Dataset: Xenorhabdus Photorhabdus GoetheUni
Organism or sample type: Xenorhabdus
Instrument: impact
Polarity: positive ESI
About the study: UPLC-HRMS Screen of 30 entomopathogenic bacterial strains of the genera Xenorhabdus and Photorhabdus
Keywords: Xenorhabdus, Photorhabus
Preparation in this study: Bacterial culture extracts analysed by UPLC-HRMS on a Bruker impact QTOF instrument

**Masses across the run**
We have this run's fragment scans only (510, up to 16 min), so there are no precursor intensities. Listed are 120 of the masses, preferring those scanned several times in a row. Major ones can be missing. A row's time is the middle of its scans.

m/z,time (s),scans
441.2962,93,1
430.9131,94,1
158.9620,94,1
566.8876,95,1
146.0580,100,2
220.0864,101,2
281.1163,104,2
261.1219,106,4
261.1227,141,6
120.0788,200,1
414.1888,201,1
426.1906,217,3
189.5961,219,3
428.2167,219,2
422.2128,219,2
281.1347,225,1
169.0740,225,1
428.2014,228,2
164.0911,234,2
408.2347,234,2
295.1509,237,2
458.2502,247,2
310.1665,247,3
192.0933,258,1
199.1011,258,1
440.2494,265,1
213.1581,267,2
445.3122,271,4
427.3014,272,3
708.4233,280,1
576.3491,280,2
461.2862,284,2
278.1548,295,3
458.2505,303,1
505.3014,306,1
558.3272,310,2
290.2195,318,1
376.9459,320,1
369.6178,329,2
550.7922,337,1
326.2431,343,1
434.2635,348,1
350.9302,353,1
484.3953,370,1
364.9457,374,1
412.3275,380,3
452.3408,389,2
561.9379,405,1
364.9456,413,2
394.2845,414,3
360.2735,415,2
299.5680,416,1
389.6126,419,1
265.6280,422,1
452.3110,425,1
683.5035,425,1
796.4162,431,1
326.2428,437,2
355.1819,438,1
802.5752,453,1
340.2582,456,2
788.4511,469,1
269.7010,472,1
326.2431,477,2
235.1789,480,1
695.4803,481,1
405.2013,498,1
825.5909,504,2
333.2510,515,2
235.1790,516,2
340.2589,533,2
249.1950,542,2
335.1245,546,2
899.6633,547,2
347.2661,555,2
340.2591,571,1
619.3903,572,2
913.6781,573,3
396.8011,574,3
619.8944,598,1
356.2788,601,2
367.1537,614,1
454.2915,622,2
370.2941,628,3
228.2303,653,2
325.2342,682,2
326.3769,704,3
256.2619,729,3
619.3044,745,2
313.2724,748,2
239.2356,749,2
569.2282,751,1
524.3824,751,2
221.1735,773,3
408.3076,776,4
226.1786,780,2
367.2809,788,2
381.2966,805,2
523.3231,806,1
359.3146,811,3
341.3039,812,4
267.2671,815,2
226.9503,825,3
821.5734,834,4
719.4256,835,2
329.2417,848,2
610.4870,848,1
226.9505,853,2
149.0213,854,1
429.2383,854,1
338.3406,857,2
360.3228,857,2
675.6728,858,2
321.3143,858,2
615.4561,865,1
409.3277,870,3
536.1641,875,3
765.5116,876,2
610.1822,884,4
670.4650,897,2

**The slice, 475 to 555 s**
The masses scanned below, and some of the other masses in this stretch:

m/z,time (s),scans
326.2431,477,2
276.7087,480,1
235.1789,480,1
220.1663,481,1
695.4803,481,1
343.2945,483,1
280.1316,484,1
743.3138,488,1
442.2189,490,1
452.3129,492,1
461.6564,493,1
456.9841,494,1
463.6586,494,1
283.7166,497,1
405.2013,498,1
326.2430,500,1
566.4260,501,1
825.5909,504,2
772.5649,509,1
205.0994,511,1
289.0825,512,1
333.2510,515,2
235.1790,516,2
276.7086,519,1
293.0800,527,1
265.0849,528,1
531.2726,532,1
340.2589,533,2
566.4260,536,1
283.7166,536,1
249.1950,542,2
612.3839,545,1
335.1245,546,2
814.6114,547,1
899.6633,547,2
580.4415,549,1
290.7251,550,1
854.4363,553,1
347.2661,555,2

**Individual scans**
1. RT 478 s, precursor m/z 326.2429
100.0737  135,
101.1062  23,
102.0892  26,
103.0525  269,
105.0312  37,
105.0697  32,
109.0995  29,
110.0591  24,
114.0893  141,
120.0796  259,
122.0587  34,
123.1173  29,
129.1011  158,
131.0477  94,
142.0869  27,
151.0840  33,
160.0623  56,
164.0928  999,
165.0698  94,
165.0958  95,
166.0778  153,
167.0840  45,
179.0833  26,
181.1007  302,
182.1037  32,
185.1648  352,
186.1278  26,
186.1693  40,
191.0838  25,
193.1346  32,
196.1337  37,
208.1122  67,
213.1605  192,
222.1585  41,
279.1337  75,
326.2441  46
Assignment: Candidate ion formulas, none certain: C17H32N3O3+, score 0.18. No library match.

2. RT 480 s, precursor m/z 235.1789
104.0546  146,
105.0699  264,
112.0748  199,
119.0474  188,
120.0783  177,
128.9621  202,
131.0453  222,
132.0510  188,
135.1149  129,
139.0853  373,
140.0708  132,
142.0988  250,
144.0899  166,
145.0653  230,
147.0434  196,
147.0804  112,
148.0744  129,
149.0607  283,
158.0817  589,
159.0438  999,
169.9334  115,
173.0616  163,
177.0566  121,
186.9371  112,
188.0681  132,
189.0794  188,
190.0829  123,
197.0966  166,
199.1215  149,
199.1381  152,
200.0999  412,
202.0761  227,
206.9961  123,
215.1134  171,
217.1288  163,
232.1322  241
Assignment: No formula scored well. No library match.

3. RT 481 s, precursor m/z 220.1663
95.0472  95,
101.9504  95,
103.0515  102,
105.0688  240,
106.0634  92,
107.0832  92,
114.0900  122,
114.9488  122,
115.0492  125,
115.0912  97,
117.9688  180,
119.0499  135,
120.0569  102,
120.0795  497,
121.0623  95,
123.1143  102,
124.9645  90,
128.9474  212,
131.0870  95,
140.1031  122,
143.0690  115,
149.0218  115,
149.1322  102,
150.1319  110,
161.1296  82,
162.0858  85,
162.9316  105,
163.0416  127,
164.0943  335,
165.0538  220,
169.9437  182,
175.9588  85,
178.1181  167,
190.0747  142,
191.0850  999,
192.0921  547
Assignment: Tentative composition C14H22NO+. A better scan would help confirm this. Much of the strong signal is not assigned to this ion.

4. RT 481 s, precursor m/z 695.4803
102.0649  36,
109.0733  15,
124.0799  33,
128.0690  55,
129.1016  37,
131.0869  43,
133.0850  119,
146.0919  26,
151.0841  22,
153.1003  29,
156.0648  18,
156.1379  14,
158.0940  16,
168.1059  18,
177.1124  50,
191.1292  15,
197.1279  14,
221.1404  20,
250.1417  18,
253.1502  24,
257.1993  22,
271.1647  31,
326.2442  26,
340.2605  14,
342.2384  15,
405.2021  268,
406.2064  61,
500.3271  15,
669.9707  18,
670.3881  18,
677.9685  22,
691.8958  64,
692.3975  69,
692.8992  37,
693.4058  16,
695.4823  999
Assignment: C37H64N6NaO5+; most likely C37H64N6O5 as [M+Na]+. No structure assigned. Class: Carboxylic acids and derivatives. Another ion of the same compound would help confirm this.
Assigned peaks:
m/z 695.4823 C37H64N6NaO5+ precursor
m/z 405.2021 C24H30NaO4+
m/z 156.1379 C9H18NO+
m/z 156.0648 C7H10NO3+
m/z 153.1003 C8H13N2O+
m/z 128.0690 C6H10NO2+
m/z 102.0649 C3H8N3O+

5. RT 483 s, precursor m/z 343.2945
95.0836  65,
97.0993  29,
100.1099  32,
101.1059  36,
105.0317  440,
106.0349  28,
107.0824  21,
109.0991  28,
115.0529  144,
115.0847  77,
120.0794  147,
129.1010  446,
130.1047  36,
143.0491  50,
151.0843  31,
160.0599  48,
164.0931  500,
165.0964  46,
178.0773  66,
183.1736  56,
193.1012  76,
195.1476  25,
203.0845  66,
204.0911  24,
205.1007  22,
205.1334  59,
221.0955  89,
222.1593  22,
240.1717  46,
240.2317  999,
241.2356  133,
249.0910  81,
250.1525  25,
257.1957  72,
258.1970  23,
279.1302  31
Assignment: Tentative composition C19H39N2O3+.
Assigned peaks:
m/z 240.2317 C15H30NO+
m/z 183.1736 C12H23O+
m/z 120.0794 C8H10N+
m/z 115.0847 C5H11N2O+
m/z 115.0529 C9H7+
m/z 105.0317 C7H5O+
m/z 95.0836 C7H11+

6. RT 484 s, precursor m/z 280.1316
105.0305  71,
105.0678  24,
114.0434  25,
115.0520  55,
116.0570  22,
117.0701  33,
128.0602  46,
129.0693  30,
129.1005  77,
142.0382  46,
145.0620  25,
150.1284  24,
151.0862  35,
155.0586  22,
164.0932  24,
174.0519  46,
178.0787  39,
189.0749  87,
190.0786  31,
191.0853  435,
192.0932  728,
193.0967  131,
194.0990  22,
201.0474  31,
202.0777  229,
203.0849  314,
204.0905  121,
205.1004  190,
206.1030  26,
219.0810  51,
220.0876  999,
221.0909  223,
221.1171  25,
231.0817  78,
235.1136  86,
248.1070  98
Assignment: Probably not a sample metabolite as such: calcium adduct ion, CaC12H25O3Na+.

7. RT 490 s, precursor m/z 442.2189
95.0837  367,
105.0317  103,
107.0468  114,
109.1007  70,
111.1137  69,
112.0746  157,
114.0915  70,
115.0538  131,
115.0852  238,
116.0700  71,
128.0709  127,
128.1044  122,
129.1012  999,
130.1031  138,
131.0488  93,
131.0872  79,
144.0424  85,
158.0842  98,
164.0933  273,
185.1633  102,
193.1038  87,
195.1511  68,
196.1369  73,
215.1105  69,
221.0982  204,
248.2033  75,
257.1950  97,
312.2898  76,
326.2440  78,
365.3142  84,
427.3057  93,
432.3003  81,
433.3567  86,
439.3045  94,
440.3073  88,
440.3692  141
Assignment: By mass alone: 128.0709 C6H10NO2+, 116.0700 C5H10NO2+, 115.0852 C5H11N2O+, 109.1007 C8H13+. No formula scored well. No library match.

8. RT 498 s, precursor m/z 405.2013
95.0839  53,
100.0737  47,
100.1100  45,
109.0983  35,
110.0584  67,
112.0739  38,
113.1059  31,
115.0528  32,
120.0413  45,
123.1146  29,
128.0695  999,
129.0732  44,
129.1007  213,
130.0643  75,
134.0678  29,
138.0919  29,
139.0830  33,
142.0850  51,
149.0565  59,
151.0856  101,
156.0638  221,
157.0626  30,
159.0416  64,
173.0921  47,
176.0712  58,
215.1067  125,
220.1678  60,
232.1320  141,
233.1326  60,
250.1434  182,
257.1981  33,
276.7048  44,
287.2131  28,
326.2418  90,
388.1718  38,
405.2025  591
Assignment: C21H29N2O6+; most likely C21H28N2O6 as [M+H]+. No structure assigned. Class: Benzopyrans.
Assigned peaks:
m/z 405.2025 C21H29N2O6+ precursor
m/z 250.1434 C14H20NO3+
m/z 232.1320 C14H18NO2+
m/z 220.1678 C14H22NO+
m/z 215.1067 C14H15O2+
m/z 173.0921 C7H13N2O3+
m/z 159.0416 C10H7O2+
m/z 156.0638 C7H10NO3+
m/z 151.0856 C8H11N2O+
m/z 149.0565 C9H9O2+
m/z 142.0850 C7H12NO2+
m/z 130.0643 C9H8N+
m/z 128.0695 C6H10NO2+
m/z 110.0584 C6H8NO+
m/z 100.1100 C6H14N+
m/z 100.0737 C5H10NO+
m/z 95.0839 C7H11+
Chance of each structure for C21H28N2O6 [M+H]+:
CC(C)CC(NC(=O)C(O)C(=O)C1CCCN1)C1Cc2cccc(O)c2C(=O)O1 (in silico) 0.14
something else 0.86

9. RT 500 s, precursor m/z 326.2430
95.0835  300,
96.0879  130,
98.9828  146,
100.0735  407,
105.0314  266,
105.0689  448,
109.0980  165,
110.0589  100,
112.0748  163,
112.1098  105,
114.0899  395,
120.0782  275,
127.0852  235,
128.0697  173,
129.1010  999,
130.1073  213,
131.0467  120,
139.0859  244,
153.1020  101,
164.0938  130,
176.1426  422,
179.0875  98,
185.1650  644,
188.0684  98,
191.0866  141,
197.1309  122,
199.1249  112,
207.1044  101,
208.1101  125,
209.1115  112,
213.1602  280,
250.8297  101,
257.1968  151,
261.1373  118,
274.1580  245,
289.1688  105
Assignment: By mass alone: 112.1098 C7H14N+. Candidate ion formulas, none certain: C17H32N3O3+, score 0.31. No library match.

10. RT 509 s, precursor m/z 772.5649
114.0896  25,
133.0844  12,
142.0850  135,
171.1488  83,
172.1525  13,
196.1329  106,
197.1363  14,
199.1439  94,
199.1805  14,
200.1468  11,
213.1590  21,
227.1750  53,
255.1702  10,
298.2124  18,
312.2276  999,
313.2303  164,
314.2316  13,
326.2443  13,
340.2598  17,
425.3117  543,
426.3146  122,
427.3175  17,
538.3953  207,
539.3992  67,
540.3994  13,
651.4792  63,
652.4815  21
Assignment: Tentative composition C42H74N7O6+.
Assigned peaks:
m/z 199.1439 C10H19N2O2+
m/z 196.1329 C11H18NO2+
m/z 171.1488 C9H19N2O+
m/z 142.0850 C7H12NO2+

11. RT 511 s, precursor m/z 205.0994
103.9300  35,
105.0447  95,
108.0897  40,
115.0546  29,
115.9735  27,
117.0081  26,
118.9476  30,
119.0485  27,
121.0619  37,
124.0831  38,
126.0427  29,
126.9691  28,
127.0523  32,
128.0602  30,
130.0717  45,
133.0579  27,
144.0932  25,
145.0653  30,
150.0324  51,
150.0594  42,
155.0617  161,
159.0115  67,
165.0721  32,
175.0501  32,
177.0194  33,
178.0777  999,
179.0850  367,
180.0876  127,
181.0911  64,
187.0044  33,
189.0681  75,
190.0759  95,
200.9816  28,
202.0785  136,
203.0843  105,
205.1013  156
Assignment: Tentative composition C16H13+. A better scan would help confirm this.
Assigned peaks:
m/z 205.1013 C16H13+ precursor
m/z 189.0681 C15H9+
m/z 179.0850 C14H11+

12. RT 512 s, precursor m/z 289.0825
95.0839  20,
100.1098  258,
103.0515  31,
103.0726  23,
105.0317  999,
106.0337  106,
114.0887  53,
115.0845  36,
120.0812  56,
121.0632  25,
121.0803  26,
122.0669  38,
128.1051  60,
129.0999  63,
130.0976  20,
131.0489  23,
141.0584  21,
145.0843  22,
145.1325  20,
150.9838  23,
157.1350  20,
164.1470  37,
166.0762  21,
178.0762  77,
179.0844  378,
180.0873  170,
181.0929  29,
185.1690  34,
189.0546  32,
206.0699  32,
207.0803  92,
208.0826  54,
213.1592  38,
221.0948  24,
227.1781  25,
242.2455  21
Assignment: C17H14NaO3+; most likely C17H14O3 as [M+Na]+. No structure assigned. Another ion of the same compound would help confirm this.
Assigned peaks:
m/z 207.0803 C15H11O+
m/z 179.0844 C14H11+

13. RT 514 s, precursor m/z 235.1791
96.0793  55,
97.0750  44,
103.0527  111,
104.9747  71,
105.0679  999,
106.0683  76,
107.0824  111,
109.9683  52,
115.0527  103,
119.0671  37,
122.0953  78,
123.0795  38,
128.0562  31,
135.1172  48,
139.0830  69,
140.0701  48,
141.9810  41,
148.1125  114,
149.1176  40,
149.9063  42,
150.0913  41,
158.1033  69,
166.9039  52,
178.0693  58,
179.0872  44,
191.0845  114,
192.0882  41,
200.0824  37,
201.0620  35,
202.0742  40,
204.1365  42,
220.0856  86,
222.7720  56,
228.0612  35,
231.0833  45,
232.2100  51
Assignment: Candidate ion formulas, none certain: C14H23N2O+, score 0.29. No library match.

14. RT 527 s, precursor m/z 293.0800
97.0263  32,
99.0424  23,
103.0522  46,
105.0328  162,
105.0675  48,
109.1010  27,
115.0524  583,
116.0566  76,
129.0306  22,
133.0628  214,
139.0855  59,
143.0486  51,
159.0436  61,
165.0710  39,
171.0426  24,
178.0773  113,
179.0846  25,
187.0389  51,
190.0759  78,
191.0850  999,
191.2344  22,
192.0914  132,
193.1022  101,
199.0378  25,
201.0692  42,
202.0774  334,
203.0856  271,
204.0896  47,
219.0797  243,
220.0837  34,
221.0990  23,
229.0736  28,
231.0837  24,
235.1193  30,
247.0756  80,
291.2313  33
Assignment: Composition C18H13O4+; not identified further. A better scan would help confirm this.
Assigned peaks:
m/z 247.0756 C17H11O2+
m/z 219.0797 C16H11O+
m/z 203.0856 C16H11+
m/z 201.0692 C16H9+
m/z 191.0850 C15H11+
m/z 187.0389 C11H7O3+
m/z 159.0436 C10H7O2+
m/z 143.0486 C10H7O+
m/z 115.0524 C9H7+
m/z 105.0328 C7H5O+
m/z 103.0522 C8H7+

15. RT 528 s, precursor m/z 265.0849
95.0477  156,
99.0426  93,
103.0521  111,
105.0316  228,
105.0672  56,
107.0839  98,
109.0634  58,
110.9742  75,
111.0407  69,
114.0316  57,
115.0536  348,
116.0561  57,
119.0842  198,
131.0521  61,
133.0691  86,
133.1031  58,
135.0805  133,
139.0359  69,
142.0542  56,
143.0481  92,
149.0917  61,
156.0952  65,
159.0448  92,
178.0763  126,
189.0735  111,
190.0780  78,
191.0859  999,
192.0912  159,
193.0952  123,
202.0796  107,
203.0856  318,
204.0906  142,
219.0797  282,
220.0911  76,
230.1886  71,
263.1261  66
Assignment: Tentative composition C17H13O3+.
Assigned peaks:
m/z 219.0797 C16H11O+
m/z 203.0856 C16H11+
m/z 191.0859 C15H11+
m/z 143.0481 C10H7O+
m/z 139.0359 C7H7O3+
m/z 115.0536 C9H7+
m/z 105.0316 C7H5O+
m/z 103.0521 C8H7+
m/z 99.0426 C5H7O2+
m/z 95.0477 C6H7O+

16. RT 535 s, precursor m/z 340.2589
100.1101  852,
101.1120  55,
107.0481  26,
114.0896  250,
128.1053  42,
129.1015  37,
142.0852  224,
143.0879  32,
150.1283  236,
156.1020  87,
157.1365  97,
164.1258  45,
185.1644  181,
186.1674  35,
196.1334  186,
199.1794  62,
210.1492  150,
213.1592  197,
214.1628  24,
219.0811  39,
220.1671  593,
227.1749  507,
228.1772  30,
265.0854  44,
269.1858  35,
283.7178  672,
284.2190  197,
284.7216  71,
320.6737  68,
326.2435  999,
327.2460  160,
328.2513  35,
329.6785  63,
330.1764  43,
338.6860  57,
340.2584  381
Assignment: By mass alone: 156.1020 C8H14NO2+, 100.1101 C6H14N+. No formula scored well. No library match.

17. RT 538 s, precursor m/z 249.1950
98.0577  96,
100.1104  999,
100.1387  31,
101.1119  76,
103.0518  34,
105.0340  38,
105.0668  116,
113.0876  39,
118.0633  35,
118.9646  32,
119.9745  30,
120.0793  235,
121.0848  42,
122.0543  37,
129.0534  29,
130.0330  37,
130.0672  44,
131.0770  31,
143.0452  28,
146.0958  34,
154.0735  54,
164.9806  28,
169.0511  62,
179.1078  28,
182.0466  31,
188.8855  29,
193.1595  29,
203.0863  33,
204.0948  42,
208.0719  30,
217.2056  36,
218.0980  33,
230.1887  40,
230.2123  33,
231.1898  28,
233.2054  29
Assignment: C15H25N2O+; most likely C15H24N2O as [M+H]+. No structure assigned.
Assigned peaks:
m/z 120.0793 C8H10N+
m/z 100.1104 C6H14N+
m/z 98.0577 C5H8NO+

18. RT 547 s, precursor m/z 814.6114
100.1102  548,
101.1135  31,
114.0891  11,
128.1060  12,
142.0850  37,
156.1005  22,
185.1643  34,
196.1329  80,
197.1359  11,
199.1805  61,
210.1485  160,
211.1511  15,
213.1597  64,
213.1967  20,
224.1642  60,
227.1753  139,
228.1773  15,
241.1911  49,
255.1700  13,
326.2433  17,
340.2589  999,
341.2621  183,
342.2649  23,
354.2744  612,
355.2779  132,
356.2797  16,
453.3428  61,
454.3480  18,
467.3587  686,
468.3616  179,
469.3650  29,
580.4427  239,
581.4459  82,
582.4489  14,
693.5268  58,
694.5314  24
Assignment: Tentative composition C45H80N7O6+.
Assigned peaks:
m/z 224.1642 C13H22NO2+
m/z 210.1485 C12H20NO2+
m/z 199.1805 C11H23N2O+
m/z 196.1329 C11H18NO2+
m/z 100.1102 C6H14N+

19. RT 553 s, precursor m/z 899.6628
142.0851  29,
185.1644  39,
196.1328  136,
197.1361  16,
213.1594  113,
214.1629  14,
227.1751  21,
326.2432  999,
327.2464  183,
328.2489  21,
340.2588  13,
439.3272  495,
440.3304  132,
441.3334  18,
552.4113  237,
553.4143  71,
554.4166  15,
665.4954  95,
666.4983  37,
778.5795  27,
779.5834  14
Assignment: Tentatively CNC(C(=O)NC(C(=O)N(C)C(C(=O)N(C)C(C(=O)N(C)C(C(=O)N(C)C(C(=O)N(C)C(C(=O)NCCc1ccccc1)C(C)C)C(C)C)C(C)C)C(C)C)C(C)C)C(C)C)C(C)C or a related isomer (C49H86N8O7, [M+H]+).
Assigned peaks:
m/z 196.1328 C11H18NO2+

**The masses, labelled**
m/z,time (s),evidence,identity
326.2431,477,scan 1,unknown
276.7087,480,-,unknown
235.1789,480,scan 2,unknown
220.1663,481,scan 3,tentatively C14H22NO+ (the spectrum may be mixed)
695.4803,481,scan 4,probably C37H64N6O5 [M+Na]+
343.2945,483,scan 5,tentatively C19H39N2O3+
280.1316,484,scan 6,probably a calcium adduct ion
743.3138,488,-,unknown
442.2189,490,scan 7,unknown
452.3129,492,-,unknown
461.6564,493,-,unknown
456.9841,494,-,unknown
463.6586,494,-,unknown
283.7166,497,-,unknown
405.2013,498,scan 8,probably C21H28N2O6 [M+H]+
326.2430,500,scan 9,unknown
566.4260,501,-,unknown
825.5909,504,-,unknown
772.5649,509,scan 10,tentatively C42H74N7O6+
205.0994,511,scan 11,tentatively C16H13+
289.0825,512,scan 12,probably C17H14O3 [M+Na]+
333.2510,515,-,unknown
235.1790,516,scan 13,unknown
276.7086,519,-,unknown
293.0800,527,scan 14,probably C18H13O4+
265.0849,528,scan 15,tentatively C17H13O3+
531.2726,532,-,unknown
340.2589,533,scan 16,unknown
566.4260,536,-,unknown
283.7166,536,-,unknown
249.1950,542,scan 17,probably C15H24N2O [M+H]+
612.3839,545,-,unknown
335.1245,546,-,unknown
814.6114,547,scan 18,tentatively C45H80N7O6+
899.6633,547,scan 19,"tentatively CNC(C(=O)NC(C(=O)N(C)C(C(=O)N(C)C(C(=O)N(C)C(C(=O)N(C)C(C(=O)N(C)C(C(=O)NCCc1ccccc1)C(C)C)C(C)C)C(C)C)C(C)C)C(C)C)C(C)C)C(C)C or an isomer, C49H86N8O7 [M+H]+"
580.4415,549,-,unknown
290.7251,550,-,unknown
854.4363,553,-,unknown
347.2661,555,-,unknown